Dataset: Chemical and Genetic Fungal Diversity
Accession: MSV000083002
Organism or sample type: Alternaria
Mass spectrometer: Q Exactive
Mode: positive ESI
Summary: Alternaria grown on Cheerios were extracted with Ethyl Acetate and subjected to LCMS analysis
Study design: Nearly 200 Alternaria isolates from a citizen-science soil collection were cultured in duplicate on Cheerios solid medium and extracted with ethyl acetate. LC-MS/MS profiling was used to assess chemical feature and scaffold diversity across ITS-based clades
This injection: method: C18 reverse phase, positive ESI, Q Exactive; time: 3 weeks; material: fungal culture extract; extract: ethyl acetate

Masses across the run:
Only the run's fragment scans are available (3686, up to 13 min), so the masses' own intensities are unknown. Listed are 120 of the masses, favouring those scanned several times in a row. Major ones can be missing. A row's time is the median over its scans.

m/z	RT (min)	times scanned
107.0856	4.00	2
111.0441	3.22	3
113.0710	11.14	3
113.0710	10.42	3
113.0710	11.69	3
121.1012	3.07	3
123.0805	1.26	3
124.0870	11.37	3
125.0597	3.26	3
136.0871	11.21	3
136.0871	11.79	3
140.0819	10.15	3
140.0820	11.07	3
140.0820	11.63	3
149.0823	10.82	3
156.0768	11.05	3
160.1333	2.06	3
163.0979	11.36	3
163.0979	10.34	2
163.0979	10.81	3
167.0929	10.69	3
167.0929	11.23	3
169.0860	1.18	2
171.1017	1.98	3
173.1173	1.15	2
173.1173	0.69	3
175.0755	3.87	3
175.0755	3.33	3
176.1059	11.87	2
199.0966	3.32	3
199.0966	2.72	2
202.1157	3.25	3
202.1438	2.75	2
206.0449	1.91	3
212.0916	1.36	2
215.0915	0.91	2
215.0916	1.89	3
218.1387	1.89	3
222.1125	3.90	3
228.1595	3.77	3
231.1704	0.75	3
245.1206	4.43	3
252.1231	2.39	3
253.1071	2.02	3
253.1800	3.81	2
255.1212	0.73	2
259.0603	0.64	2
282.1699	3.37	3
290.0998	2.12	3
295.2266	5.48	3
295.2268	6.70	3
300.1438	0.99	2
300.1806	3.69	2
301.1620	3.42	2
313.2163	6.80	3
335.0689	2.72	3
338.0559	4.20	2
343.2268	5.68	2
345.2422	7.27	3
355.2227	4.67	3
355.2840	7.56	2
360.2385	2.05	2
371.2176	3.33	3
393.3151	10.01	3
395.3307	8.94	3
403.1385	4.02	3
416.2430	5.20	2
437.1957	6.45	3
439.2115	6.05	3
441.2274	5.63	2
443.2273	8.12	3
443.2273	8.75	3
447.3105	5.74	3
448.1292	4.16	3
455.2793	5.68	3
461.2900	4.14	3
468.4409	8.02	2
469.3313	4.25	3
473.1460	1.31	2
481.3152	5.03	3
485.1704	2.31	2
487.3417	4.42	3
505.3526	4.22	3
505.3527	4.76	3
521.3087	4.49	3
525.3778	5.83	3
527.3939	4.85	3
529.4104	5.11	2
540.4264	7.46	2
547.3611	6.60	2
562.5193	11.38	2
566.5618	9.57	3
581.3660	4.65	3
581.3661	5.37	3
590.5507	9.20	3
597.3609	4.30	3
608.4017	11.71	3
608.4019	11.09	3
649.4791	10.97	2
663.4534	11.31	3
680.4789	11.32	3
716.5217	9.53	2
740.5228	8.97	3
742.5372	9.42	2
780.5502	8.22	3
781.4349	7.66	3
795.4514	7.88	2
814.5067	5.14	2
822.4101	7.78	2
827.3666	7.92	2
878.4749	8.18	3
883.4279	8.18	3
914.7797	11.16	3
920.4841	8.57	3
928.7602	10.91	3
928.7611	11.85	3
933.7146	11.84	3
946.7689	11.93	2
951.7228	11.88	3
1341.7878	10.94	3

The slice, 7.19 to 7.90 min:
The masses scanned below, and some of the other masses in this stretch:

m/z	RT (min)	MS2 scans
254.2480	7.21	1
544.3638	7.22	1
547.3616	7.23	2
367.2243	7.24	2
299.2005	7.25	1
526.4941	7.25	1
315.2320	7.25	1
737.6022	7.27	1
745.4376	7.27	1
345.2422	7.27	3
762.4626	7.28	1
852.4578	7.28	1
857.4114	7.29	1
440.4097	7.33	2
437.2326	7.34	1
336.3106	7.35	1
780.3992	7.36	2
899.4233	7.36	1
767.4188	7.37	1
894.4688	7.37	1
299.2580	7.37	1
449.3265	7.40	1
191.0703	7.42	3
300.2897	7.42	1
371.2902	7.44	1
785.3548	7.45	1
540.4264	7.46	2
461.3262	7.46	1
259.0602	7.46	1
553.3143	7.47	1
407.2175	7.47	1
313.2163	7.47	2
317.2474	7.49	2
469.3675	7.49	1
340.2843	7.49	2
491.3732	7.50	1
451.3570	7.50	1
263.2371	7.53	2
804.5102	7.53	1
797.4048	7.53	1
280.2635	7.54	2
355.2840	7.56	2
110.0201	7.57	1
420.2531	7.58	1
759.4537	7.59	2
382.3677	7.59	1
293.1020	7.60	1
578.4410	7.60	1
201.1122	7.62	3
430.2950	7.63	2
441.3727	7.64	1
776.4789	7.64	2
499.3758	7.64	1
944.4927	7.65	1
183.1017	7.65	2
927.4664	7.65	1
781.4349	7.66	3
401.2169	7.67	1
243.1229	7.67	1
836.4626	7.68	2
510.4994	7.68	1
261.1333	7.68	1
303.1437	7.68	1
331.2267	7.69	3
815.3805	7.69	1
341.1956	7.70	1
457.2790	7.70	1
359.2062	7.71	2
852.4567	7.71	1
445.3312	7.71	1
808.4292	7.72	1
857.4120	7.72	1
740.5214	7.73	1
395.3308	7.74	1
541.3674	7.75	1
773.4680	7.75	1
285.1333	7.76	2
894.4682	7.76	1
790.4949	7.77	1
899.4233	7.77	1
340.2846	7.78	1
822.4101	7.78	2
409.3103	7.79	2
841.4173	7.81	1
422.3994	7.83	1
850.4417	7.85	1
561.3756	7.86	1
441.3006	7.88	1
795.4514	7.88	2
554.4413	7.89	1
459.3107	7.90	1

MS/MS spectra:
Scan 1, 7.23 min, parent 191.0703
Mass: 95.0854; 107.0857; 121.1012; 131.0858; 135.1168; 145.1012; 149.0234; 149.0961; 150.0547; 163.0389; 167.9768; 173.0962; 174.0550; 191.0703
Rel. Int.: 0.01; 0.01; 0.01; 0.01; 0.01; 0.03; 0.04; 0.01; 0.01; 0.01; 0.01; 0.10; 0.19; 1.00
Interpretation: Ion formula C11H11O3+; adduct and structure open. Possibly formed in the source.

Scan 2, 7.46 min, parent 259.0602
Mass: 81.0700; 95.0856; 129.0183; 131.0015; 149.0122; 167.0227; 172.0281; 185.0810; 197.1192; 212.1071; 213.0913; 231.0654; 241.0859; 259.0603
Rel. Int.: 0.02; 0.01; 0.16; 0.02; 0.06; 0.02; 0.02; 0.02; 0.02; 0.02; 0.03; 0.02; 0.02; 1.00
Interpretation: Best ion formula, uncertain: C14H11O5+.

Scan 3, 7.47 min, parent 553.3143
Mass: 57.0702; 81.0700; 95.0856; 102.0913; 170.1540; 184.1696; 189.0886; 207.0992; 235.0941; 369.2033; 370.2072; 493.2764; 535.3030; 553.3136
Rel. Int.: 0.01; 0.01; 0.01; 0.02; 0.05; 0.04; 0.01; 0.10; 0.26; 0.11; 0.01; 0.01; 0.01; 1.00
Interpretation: Fragments with one fitting formula: 170.1540 C10H20NO+, 102.0913 C5H12NO+, 95.0856 C7H11+, 81.0700 C6H9+, 57.0702 C4H9+.

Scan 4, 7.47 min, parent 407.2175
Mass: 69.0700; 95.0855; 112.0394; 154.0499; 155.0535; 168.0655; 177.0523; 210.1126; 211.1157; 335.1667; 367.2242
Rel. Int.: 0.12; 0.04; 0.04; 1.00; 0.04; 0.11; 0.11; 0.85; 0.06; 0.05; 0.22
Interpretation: Fragments with one fitting formula: 168.0655 C8H10NO3+, 154.0499 C7H8NO3+, 69.0700 C5H9+.

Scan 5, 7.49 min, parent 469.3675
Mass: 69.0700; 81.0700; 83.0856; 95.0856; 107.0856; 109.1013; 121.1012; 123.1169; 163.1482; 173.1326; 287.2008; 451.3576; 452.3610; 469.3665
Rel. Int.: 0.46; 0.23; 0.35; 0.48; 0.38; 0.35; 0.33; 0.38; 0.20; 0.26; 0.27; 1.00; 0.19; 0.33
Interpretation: Likely formula C31H48O3 ([M+H]+, ion C31H49O3+). Confidence 0.87.
Assigned peaks: m/z 469.3665 C31H49O3+ (precursor); m/z 451.3576 C31H47O2+; m/z 287.2008 C19H27O2+; m/z 173.1326 C13H17+; m/z 163.1482 C12H19+; m/z 123.1169 C9H15+; m/z 109.1013 C8H13+; m/z 107.0856 C8H11+; m/z 95.0856 C7H11+; m/z 83.0856 C6H11+; m/z 81.0700 C6H9+; m/z 69.0700 C5H9+

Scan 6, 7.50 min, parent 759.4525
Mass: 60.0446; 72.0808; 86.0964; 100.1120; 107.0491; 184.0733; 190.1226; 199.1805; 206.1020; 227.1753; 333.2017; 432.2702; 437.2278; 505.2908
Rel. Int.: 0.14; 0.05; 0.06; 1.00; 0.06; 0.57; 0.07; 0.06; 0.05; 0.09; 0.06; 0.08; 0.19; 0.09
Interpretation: Fragments with one fitting formula: 107.0491 C7H7O+, 100.1120 C6H14N+, 86.0964 C5H12N+, 72.0808 C4H10N+, 60.0446 C2H6NO+.

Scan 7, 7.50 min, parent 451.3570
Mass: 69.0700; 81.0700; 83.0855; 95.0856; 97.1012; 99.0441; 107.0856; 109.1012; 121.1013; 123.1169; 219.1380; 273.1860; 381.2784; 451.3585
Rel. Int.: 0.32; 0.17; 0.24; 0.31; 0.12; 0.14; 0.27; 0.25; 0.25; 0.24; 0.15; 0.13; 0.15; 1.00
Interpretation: Appears at about the same time as scan 5, and the two masses fit one molecule, C31H48O3, as [M+H]+ there and [M+H-H2O]+ here. So this ion is probably C31H47O2+.
Assigned peaks: m/z 451.3585 C31H47O2+ (precursor); m/z 381.2784 C26H37O2+; m/z 219.1380 C14H19O2+; m/z 123.1169 C9H15+; m/z 109.1012 C8H13+; m/z 107.0856 C8H11+; m/z 99.0441 C5H7O2+; m/z 97.1012 C7H13+; m/z 95.0856 C7H11+; m/z 83.0855 C6H11+; m/z 81.0700 C6H9+; m/z 69.0700 C5H9+

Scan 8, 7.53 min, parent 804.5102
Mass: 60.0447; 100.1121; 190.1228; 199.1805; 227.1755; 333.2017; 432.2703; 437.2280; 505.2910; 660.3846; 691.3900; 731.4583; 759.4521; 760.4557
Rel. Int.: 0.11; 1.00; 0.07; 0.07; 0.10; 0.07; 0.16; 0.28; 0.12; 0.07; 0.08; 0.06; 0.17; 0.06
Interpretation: Precursor loses C2H7N to 759.4521. Fragments with one fitting formula: 100.1121 C6H14N+, 60.0447 C2H6NO+.

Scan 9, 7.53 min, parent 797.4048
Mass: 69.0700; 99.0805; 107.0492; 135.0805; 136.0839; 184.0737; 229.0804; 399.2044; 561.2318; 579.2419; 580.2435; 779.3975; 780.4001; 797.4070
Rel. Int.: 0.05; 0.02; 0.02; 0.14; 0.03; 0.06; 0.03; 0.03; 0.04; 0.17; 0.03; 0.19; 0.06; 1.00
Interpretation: Fragments with one fitting formula: 135.0805 C9H11O+, 107.0492 C7H7O+, 99.0805 C6H11O+, 69.0700 C5H9+.

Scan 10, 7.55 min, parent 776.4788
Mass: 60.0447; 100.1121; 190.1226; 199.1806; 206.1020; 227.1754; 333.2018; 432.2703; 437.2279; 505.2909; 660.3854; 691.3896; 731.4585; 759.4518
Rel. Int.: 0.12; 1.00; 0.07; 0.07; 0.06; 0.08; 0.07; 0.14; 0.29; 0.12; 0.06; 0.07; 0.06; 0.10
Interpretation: Fragments with one fitting formula: 100.1121 C6H14N+, 60.0447 C2H6NO+.

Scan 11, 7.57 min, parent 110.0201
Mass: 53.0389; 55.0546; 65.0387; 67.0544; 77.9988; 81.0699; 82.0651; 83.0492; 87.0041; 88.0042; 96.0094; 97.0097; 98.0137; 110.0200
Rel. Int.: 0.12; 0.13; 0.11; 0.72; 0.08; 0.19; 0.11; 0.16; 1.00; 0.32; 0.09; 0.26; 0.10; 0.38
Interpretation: Reads as inorganic or metal-containing ion. This scan alone may not settle the call. Confidence 0.89.

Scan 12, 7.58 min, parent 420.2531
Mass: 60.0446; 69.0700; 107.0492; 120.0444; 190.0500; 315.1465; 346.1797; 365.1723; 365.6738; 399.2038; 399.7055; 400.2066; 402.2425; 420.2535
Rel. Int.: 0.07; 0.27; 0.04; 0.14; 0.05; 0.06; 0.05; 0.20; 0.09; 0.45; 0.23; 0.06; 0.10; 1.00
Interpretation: Best ion formula, uncertain: C27H34NO3+.

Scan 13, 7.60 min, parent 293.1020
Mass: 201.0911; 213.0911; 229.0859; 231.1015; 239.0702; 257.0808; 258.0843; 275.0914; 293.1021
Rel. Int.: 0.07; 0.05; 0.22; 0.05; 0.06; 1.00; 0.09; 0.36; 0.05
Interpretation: C15H16O6, seen as [M+H]+. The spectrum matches Altenuene, COc1cc(O)c2c(c1)C1=CC(O)C(O)CC1(C)OC2=O (MSI level 2).
Assigned peaks: m/z 293.1021 C15H17O6+ (precursor); m/z 275.0914 C15H15O5+; m/z 257.0808 C15H13O4+; m/z 239.0702 C15H11O3+; m/z 231.1015 C14H15O3+; m/z 229.0859 C14H13O3+; m/z 213.0911 C14H13O2+; m/z 201.0911 C13H13O2+

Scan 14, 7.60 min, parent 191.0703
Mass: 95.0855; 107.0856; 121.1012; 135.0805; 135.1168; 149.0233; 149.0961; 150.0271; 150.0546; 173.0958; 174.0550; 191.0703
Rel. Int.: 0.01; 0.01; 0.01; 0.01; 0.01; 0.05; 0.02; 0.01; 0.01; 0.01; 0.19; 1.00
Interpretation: Likely calcium adduct ion: CaC5H15N2O3+. This scan alone may not settle the call. Confidence 0.73.

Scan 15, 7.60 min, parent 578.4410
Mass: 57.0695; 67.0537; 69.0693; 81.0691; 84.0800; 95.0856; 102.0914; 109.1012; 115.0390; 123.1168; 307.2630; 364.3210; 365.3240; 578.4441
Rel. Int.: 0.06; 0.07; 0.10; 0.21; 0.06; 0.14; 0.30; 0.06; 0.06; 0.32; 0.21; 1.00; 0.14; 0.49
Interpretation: Best ion formula, uncertain: C34H60NO6+. Confidence 0.51.
Assigned peaks: m/z 578.4441 C34H60NO6+ (precursor); m/z 364.3210 C23H42NO2+; m/z 307.2630 C20H35O2+; m/z 123.1168 C9H15+; m/z 115.0390 C5H7O3+; m/z 109.1012 C8H13+; m/z 102.0914 C5H12NO+; m/z 95.0856 C7H11+; m/z 84.0800 C5H10N+; m/z 81.0691 C6H9+; m/z 69.0693 C5H9+; m/z 67.0537 C5H7+; m/z 57.0695 C4H9+

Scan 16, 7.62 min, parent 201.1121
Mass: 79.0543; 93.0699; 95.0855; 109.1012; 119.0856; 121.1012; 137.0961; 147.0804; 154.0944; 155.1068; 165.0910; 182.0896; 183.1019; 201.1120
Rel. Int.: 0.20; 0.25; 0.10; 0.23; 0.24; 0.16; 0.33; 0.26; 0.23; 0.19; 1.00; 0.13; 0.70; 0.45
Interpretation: Ion formula C10H17O4+; adduct and structure open. Confidence 1.00.
Assigned peaks: m/z 201.1120 C10H17O4+ (precursor); m/z 183.1019 C10H15O3+; m/z 165.0910 C10H13O2+; m/z 155.1068 C9H15O2+; m/z 147.0804 C10H11O+; m/z 137.0961 C9H13O+; m/z 119.0856 C9H11+; m/z 109.1012 C8H13+; m/z 95.0855 C7H11+; m/z 93.0699 C7H9+; m/z 79.0543 C6H7+

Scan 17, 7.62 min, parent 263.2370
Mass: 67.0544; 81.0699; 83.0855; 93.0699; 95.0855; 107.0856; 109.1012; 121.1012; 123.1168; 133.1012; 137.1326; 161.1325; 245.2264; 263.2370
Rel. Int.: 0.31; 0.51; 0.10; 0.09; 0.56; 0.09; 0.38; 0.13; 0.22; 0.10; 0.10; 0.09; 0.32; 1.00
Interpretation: Ion formula C18H31O+; adduct and structure open. Confidence 1.00. Class: Fatty Acyls.
Assigned peaks: m/z 263.2370 C18H31O+ (precursor); m/z 245.2264 C18H29+; m/z 161.1325 C12H17+; m/z 137.1326 C10H17+; m/z 133.1012 C10H13+; m/z 123.1168 C9H15+; m/z 109.1012 C8H13+; m/z 107.0856 C8H11+; m/z 95.0855 C7H11+; m/z 93.0699 C7H9+; m/z 83.0855 C6H11+; m/z 81.0699 C6H9+; m/z 67.0544 C5H7+

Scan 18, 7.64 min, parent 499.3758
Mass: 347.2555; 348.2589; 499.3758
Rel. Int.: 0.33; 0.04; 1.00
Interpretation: Likely formula C30H52O4 ([M+Na]+, ion C30H52NaO4+). Confidence 0.97.
Assigned peaks: m/z 499.3758 C30H52NaO4+ (precursor); m/z 347.2555 C20H36NaO3+

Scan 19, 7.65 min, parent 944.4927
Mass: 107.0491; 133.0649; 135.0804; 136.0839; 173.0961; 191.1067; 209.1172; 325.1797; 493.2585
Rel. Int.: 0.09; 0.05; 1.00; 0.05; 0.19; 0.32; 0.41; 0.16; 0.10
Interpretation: Likely formula C57H66O11 ([M+NH4]+, ion C57H70NO11+). Confidence 0.85.
Chance of each structure for C57H66O11 [M+NH4]+: CC(C)(c1ccc(OCC(O)CO)cc1)c1ccc(OCC(O)COc2ccc(C(C)(C)c3ccc(OCC(O)COc4ccc(C(C)(C)c5ccc(OCC6CO6)cc5)cc4)cc3)cc2)cc1 (in silico), p=16%; not listed, p=84%
Assigned peaks: m/z 493.2585 C30H37O6+; m/z 325.1797 C21H25O3+; m/z 209.1172 C12H17O3+; m/z 191.1067 C12H15O2+; m/z 173.0961 C12H13O+; m/z 135.0804 C9H11O+; m/z 133.0649 C9H9O+; m/z 107.0491 C7H7O+

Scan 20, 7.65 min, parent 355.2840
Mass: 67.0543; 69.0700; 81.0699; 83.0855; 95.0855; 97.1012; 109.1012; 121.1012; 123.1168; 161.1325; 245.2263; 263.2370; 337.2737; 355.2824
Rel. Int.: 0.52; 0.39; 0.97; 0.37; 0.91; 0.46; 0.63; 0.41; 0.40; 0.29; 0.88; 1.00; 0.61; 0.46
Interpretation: Likely formula C21H38O4 ([M+H]+, ion C21H39O4+). Confidence 0.97.
Assigned peaks: m/z 355.2824 C21H39O4+ (precursor); m/z 337.2737 C21H37O3+; m/z 263.2370 C18H31O+; m/z 245.2263 C18H29+; m/z 161.1325 C12H17+; m/z 123.1168 C9H15+; m/z 109.1012 C8H13+; m/z 97.1012 C7H13+; m/z 95.0855 C7H11+; m/z 83.0855 C6H11+; m/z 81.0699 C6H9+; m/z 69.0700 C5H9+; m/z 67.0543 C5H7+

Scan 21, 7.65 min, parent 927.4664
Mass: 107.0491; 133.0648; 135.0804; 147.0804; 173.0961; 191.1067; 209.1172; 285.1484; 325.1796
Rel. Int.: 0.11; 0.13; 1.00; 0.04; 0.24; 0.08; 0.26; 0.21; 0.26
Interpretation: Appears at about the same time as scan 19, and together they fit one molecule, C57H66O11, as [M+NH4]+ there and [M+H]+ here. So this ion is probably C57H67O11+.
Assigned peaks: m/z 325.1796 C21H25O3+; m/z 285.1484 C18H21O3+; m/z 209.1172 C12H17O3+; m/z 191.1067 C12H15O2+; m/z 173.0961 C12H13O+; m/z 147.0804 C10H11O+; m/z 135.0804 C9H11O+; m/z 133.0648 C9H9O+; m/z 107.0491 C7H7O+

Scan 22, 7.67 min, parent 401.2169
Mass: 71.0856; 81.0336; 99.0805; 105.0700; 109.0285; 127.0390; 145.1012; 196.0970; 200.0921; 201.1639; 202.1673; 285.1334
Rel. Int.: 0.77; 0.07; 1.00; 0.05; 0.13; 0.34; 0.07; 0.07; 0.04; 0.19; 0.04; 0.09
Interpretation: Likely formula C20H32O8 ([M+H]+, ion C20H33O8+). Confidence 0.74.
Assigned peaks: m/z 285.1334 C14H21O6+; m/z 201.1639 C15H21+; m/z 145.1012 C11H13+; m/z 127.0390 C6H7O3+; m/z 109.0285 C6H5O2+; m/z 105.0700 C8H9+; m/z 99.0805 C6H11O+; m/z 81.0336 C5H5O+; m/z 71.0856 C5H11+

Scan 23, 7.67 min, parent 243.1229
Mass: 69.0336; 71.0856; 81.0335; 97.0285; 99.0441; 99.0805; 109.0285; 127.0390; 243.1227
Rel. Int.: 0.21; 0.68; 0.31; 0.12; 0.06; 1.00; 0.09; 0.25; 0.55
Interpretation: Ion formula C12H19O5+; adduct and structure open. Confidence 1.00.
Chance of each structure for C12H22O7 [M+H-2H2O]+: CCCCCC(=O)OCC1OC(O)C(O)C(O)C1O, p=4%; [(2R,3R,4S,5R)-2,3,4,5-tetrahydroxy-6-oxohexyl] hexanoate, CCCCCC(=O)OCC(O)C(O)C(O)C(O)C=O, p=4%; CCCCCC(=O)OC1C(O)C(O)OC(CO)C1O, p=3%; not listed, p=89%
Assigned peaks: m/z 243.1227 C12H19O5+ (precursor); m/z 127.0390 C6H7O3+; m/z 109.0285 C6H5O2+; m/z 99.0805 C6H11O+; m/z 99.0441 C5H7O2+; m/z 97.0285 C5H5O2+; m/z 81.0335 C5H5O+; m/z 71.0856 C5H11+; m/z 69.0336 C4H5O+

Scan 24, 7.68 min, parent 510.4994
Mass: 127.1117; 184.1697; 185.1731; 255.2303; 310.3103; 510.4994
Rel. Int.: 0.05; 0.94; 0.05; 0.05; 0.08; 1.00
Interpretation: Likely formula C31H63N3O2 ([M+H]+, ion C31H64N3O2+). Confidence 0.98.
Chance of each structure for C31H63N3O2 [M+H]+: CCCCCCCCCCCCCCCC(=O)NCCCCNCCCNC(=O)CCCCCCC (in silico), p=20%; not listed, p=80%
Assigned peaks: m/z 510.4994 C31H64N3O2+ (precursor); m/z 310.3103 C20H40NO+; m/z 184.1697 C11H22NO+; m/z 127.1117 C8H15O+

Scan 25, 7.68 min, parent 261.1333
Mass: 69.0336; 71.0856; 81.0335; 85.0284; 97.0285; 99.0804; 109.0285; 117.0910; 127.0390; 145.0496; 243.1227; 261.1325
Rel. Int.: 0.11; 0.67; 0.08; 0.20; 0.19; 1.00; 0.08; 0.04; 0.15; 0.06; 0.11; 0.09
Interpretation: Ion formula C12H21O6+; adduct and structure open. Confidence 1.00.
Assigned peaks: m/z 261.1325 C12H21O6+ (precursor); m/z 243.1227 C12H19O5+; m/z 145.0496 C6H9O4+; m/z 127.0390 C6H7O3+; m/z 117.0910 C6H13O2+; m/z 109.0285 C6H5O2+; m/z 99.0804 C6H11O+; m/z 97.0285 C5H5O2+; m/z 85.0284 C4H5O2+; m/z 81.0335 C5H5O+; m/z 71.0856 C5H11+; m/z 69.0336 C4H5O+

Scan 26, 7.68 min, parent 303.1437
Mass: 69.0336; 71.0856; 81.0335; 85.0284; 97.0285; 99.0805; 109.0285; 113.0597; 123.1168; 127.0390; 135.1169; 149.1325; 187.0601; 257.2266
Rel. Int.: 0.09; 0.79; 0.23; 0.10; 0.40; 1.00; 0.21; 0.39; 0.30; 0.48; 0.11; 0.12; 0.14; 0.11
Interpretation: Ion formula C14H23O7+; adduct and structure open. Confidence 0.99.
Assigned peaks: m/z 187.0601 C8H11O5+; m/z 149.1325 C11H17+; m/z 135.1169 C10H15+; m/z 127.0390 C6H7O3+; m/z 123.1168 C9H15+; m/z 113.0597 C6H9O2+; m/z 109.0285 C6H5O2+; m/z 99.0805 C6H11O+; m/z 97.0285 C5H5O2+; m/z 85.0284 C4H5O2+; m/z 81.0335 C5H5O+; m/z 71.0856 C5H11+; m/z 69.0336 C4H5O+

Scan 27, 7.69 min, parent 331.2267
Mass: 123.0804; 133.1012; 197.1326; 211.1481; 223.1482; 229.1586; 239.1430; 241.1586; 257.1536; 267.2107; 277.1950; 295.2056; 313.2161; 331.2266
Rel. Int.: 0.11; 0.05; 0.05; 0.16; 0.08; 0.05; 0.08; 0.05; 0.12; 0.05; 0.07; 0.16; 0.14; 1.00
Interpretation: Likely formula C21H30O3 ([M+H]+, ion C21H31O3+). Confidence 0.80.
Assigned peaks: m/z 331.2266 C21H31O3+ (precursor); m/z 313.2161 C21H29O2+; m/z 295.2056 C21H27O+; m/z 277.1950 C21H25+; m/z 267.2107 C20H27+; m/z 257.1536 C17H21O2+; m/z 241.1586 C17H21O+; m/z 229.1586 C16H21O+; m/z 211.1481 C16H19+; m/z 197.1326 C15H17+; m/z 133.1012 C10H13+; m/z 123.0804 C8H11O+

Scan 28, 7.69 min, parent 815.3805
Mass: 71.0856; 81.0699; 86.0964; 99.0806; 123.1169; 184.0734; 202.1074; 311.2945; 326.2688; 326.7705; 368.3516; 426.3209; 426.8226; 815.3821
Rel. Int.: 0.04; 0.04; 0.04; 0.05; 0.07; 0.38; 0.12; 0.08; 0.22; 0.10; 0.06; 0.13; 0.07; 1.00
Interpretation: Fragments with one fitting formula: 123.1169 C9H15+, 99.0806 C6H11O+, 86.0964 C5H12N+, 81.0699 C6H9+, 71.0856 C5H11+.

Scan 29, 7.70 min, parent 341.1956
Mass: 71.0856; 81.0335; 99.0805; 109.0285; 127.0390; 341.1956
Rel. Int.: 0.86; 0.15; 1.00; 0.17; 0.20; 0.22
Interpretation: Best ion formula, uncertain: C18H29O6+. Another ion of the same compound would help confirm this. Confidence 0.88.
Assigned peaks: m/z 341.1956 C18H29O6+ (precursor); m/z 127.0390 C6H7O3+; m/z 109.0285 C6H5O2+; m/z 99.0805 C6H11O+; m/z 81.0335 C5H5O+; m/z 71.0856 C5H11+

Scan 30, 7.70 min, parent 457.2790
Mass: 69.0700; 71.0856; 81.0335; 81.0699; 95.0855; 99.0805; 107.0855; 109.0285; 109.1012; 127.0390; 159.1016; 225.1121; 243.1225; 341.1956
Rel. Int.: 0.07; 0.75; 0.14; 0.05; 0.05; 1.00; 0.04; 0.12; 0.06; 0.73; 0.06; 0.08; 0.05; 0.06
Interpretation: Ion formula C24H41O8+; adduct and structure open. Confidence 0.98.
Assigned peaks: m/z 341.1956 C18H29O6+; m/z 243.1225 C12H19O5+; m/z 225.1121 C12H17O4+; m/z 159.1016 C8H15O3+; m/z 127.0390 C6H7O3+; m/z 109.1012 C8H13+; m/z 109.0285 C6H5O2+; m/z 107.0855 C8H11+; m/z 99.0805 C6H11O+; m/z 95.0855 C7H11+; m/z 81.0699 C6H9+; m/z 81.0335 C5H5O+; m/z 71.0856 C5H11+; m/z 69.0700 C5H9+

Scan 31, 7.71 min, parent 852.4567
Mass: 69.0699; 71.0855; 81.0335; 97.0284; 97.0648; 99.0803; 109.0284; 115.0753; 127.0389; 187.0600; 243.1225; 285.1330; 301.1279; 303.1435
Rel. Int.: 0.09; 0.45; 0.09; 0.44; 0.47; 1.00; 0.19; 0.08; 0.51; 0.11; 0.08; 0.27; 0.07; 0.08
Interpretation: Fragments with one fitting formula: 127.0389 C6H7O3+, 115.0753 C6H11O2+, 109.0284 C6H5O2+, 99.0803 C6H11O+, 97.0648 C6H9O+, 97.0284 C5H5O2+, 81.0335 C5H5O+, 71.0855 C5H11+, 69.0699 C5H9+.

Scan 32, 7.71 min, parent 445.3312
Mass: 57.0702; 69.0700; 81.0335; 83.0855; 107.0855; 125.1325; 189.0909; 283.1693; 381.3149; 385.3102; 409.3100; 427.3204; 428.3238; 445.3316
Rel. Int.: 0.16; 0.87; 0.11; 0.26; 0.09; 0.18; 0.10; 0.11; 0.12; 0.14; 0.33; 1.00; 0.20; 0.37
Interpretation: Ion formula C28H45O4+; adduct and structure open. Confidence 1.00.
Assigned peaks: m/z 445.3316 C28H45O4+ (precursor); m/z 427.3204 C28H43O3+; m/z 409.3100 C28H41O2+; m/z 385.3102 C26H41O2+; m/z 381.3149 C27H41O+; m/z 189.0909 C12H13O2+; m/z 125.1325 C9H17+; m/z 107.0855 C8H11+; m/z 83.0855 C6H11+; m/z 81.0335 C5H5O+; m/z 69.0700 C5H9+; m/z 57.0702 C4H9+

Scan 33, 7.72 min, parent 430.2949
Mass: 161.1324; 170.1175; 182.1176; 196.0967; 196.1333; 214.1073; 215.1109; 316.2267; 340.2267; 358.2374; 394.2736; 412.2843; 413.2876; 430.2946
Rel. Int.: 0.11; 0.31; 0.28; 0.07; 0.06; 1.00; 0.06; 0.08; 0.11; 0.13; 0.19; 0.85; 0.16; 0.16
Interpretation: Level 2: C26H39NO4 | [M+H]+ | CCC(C)c1c(O)c(C(=O)C2C3C(C)CC(C)CC3C=CC2C2(C)OC2C)c(O)n1C.
Assigned peaks: m/z 430.2946 C26H40NO4+ (precursor); m/z 412.2843 C26H38NO3+; m/z 394.2736 C26H36NO2+; m/z 358.2374 C22H32NO3+; m/z 340.2267 C22H30NO2+; m/z 316.2267 C20H30NO2+; m/z 214.1073 C10H16NO4+; m/z 196.1333 C11H18NO2+; m/z 196.0967 C10H14NO3+; m/z 182.1176 C10H16NO2+; m/z 170.1175 C9H16NO2+; m/z 161.1324 C12H17+

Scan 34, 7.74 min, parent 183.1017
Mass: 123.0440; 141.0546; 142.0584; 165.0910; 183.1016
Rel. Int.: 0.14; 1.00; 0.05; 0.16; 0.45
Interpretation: Ion formula C10H15O3+; adduct and structure open. Confidence 1.00.
Assigned peaks: m/z 183.1016 C10H15O3+ (precursor); m/z 165.0910 C10H13O2+; m/z 141.0546 C7H9O3+; m/z 123.0440 C7H7O2+

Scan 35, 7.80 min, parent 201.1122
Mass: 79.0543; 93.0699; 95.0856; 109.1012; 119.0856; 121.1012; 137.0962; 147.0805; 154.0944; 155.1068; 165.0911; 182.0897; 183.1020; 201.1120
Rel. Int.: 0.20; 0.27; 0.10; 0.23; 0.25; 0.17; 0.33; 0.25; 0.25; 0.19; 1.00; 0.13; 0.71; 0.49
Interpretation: Ion formula C10H17O4+; adduct and structure open. Confidence 1.00.
Assigned peaks: m/z 201.1120 C10H17O4+ (precursor); m/z 183.1020 C10H15O3+; m/z 165.0911 C10H13O2+; m/z 155.1068 C9H15O2+; m/z 147.0805 C10H11O+; m/z 137.0962 C9H13O+; m/z 119.0856 C9H11+; m/z 109.1012 C8H13+; m/z 95.0856 C7H11+; m/z 93.0699 C7H9+; m/z 79.0543 C6H7+

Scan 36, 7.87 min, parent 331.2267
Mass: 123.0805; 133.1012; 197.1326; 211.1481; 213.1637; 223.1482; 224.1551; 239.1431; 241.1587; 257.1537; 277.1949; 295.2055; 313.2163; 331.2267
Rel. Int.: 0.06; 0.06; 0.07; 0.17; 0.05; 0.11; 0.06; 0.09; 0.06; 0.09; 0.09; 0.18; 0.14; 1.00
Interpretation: Likely formula C21H30O3 ([M+H]+, ion C21H31O3+). Confidence 0.80.
Assigned peaks: m/z 331.2267 C21H31O3+ (precursor); m/z 313.2163 C21H29O2+; m/z 295.2055 C21H27O+; m/z 277.1949 C21H25+; m/z 257.1537 C17H21O2+; m/z 241.1587 C17H21O+; m/z 224.1551 C17H20+•; m/z 213.1637 C16H21+; m/z 211.1481 C16H19+; m/z 197.1326 C15H17+; m/z 133.1012 C10H13+; m/z 123.0805 C8H11O+

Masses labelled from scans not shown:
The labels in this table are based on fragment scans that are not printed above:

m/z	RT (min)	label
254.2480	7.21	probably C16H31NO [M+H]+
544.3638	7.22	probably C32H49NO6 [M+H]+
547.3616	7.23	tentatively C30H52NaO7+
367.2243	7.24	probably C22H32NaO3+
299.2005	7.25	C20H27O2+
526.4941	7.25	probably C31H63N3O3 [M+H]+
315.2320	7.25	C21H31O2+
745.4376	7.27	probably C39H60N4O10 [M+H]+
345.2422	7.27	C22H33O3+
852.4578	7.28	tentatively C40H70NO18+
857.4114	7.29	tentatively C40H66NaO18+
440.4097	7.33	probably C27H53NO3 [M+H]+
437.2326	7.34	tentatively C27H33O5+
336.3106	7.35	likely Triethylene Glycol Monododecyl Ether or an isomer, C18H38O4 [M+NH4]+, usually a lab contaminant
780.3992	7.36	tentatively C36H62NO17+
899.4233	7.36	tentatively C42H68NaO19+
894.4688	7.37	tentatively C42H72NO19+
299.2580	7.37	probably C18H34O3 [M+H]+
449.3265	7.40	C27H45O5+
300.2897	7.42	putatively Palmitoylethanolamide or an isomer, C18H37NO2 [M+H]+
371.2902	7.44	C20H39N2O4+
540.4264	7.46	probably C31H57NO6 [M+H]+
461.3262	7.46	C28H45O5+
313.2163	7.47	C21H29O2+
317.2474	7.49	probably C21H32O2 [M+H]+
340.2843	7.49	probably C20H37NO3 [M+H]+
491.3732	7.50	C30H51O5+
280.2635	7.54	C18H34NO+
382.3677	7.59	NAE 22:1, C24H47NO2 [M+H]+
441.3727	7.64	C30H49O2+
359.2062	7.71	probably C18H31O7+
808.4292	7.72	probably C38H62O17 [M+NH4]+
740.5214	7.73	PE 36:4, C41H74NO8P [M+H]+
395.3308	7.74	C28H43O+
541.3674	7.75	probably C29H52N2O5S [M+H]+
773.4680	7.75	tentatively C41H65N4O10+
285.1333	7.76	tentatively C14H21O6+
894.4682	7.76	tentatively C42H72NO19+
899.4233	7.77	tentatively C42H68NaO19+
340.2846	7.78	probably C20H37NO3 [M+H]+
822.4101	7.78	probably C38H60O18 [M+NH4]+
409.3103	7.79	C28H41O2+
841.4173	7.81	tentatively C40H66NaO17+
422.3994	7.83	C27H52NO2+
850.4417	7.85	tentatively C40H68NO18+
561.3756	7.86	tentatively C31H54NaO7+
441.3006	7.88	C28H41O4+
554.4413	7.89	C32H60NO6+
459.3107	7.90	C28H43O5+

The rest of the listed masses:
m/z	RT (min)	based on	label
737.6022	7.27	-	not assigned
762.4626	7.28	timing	probably [M+NH4]+ of the molecule that gives 745.4376 (C39H60N4O10)
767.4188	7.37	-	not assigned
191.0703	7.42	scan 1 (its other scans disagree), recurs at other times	probably C11H11O3+ (perhaps background, or a peak's tail)
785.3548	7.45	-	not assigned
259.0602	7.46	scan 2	tentatively C14H11O5+
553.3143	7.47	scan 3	not assigned
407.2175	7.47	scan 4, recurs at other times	not assigned (perhaps background, or a peak's tail)
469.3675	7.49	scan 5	probably C31H48O3 [M+H]+
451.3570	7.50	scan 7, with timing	probably [M+H-H2O]+ of the molecule that gives 469.3675 (C31H48O3)
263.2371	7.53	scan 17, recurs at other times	C18H31O+ (perhaps background, or a peak's tail)
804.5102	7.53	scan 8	not assigned
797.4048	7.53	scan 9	not assigned
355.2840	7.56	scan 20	probably C21H38O4 [M+H]+
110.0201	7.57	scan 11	probably an inorganic or metal-containing ion
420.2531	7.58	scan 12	tentatively C27H34NO3+
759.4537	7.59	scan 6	not assigned
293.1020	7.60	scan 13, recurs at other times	putatively Altenuene, C15H16O6 [M+H]+ (perhaps background, or a peak's tail)
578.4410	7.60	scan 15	tentatively C34H60NO6+
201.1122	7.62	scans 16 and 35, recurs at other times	C10H17O4+ (perhaps background, or a peak's tail)
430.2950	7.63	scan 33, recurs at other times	putatively CCC(C)c1c(O)c(C(=O)C2C3C(C)CC(C)CC3C=CC2C2(C)OC2C)c(O)n1C, C26H39NO4 [M+H]+ (perhaps background, or a peak's tail)
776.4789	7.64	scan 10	not assigned
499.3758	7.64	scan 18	probably C30H52O4 [M+Na]+
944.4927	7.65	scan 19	probably C57H66O11 [M+NH4]+
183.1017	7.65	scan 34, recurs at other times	C10H15O3+ (perhaps background, or a peak's tail)
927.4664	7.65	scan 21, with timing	probably [M+H]+ of the molecule that gives 944.4927 (C57H66O11)
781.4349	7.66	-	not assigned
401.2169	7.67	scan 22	probably C20H32O8 [M+H]+
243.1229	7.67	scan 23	C12H19O5+
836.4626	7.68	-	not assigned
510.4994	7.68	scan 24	probably C31H63N3O2 [M+H]+
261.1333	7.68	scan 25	C12H21O6+
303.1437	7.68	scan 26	C14H23O7+
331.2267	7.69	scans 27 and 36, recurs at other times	probably C21H30O3 [M+H]+ (perhaps background, or a peak's tail)
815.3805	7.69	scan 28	not assigned
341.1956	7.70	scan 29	tentatively C18H29O6+
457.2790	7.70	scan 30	C24H41O8+
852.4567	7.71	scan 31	not assigned
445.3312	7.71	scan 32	C28H45O4+
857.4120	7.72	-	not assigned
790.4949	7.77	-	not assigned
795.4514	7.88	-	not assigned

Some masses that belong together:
- At 7.27 min, 2 masses probably come from one molecule, C39H60N4O10: 745.4376 [M+H]+ and 762.4626 [M+NH4]+.
- At 7.49 min, 2 masses probably come from one molecule, C31H48O3: 469.3675 [M+H]+ and 451.3570 [M+H-H2O]+.
- At 7.65 min, 2 masses probably come from one molecule, C57H66O11: 944.4927 [M+NH4]+ and 927.4664 [M+H]+.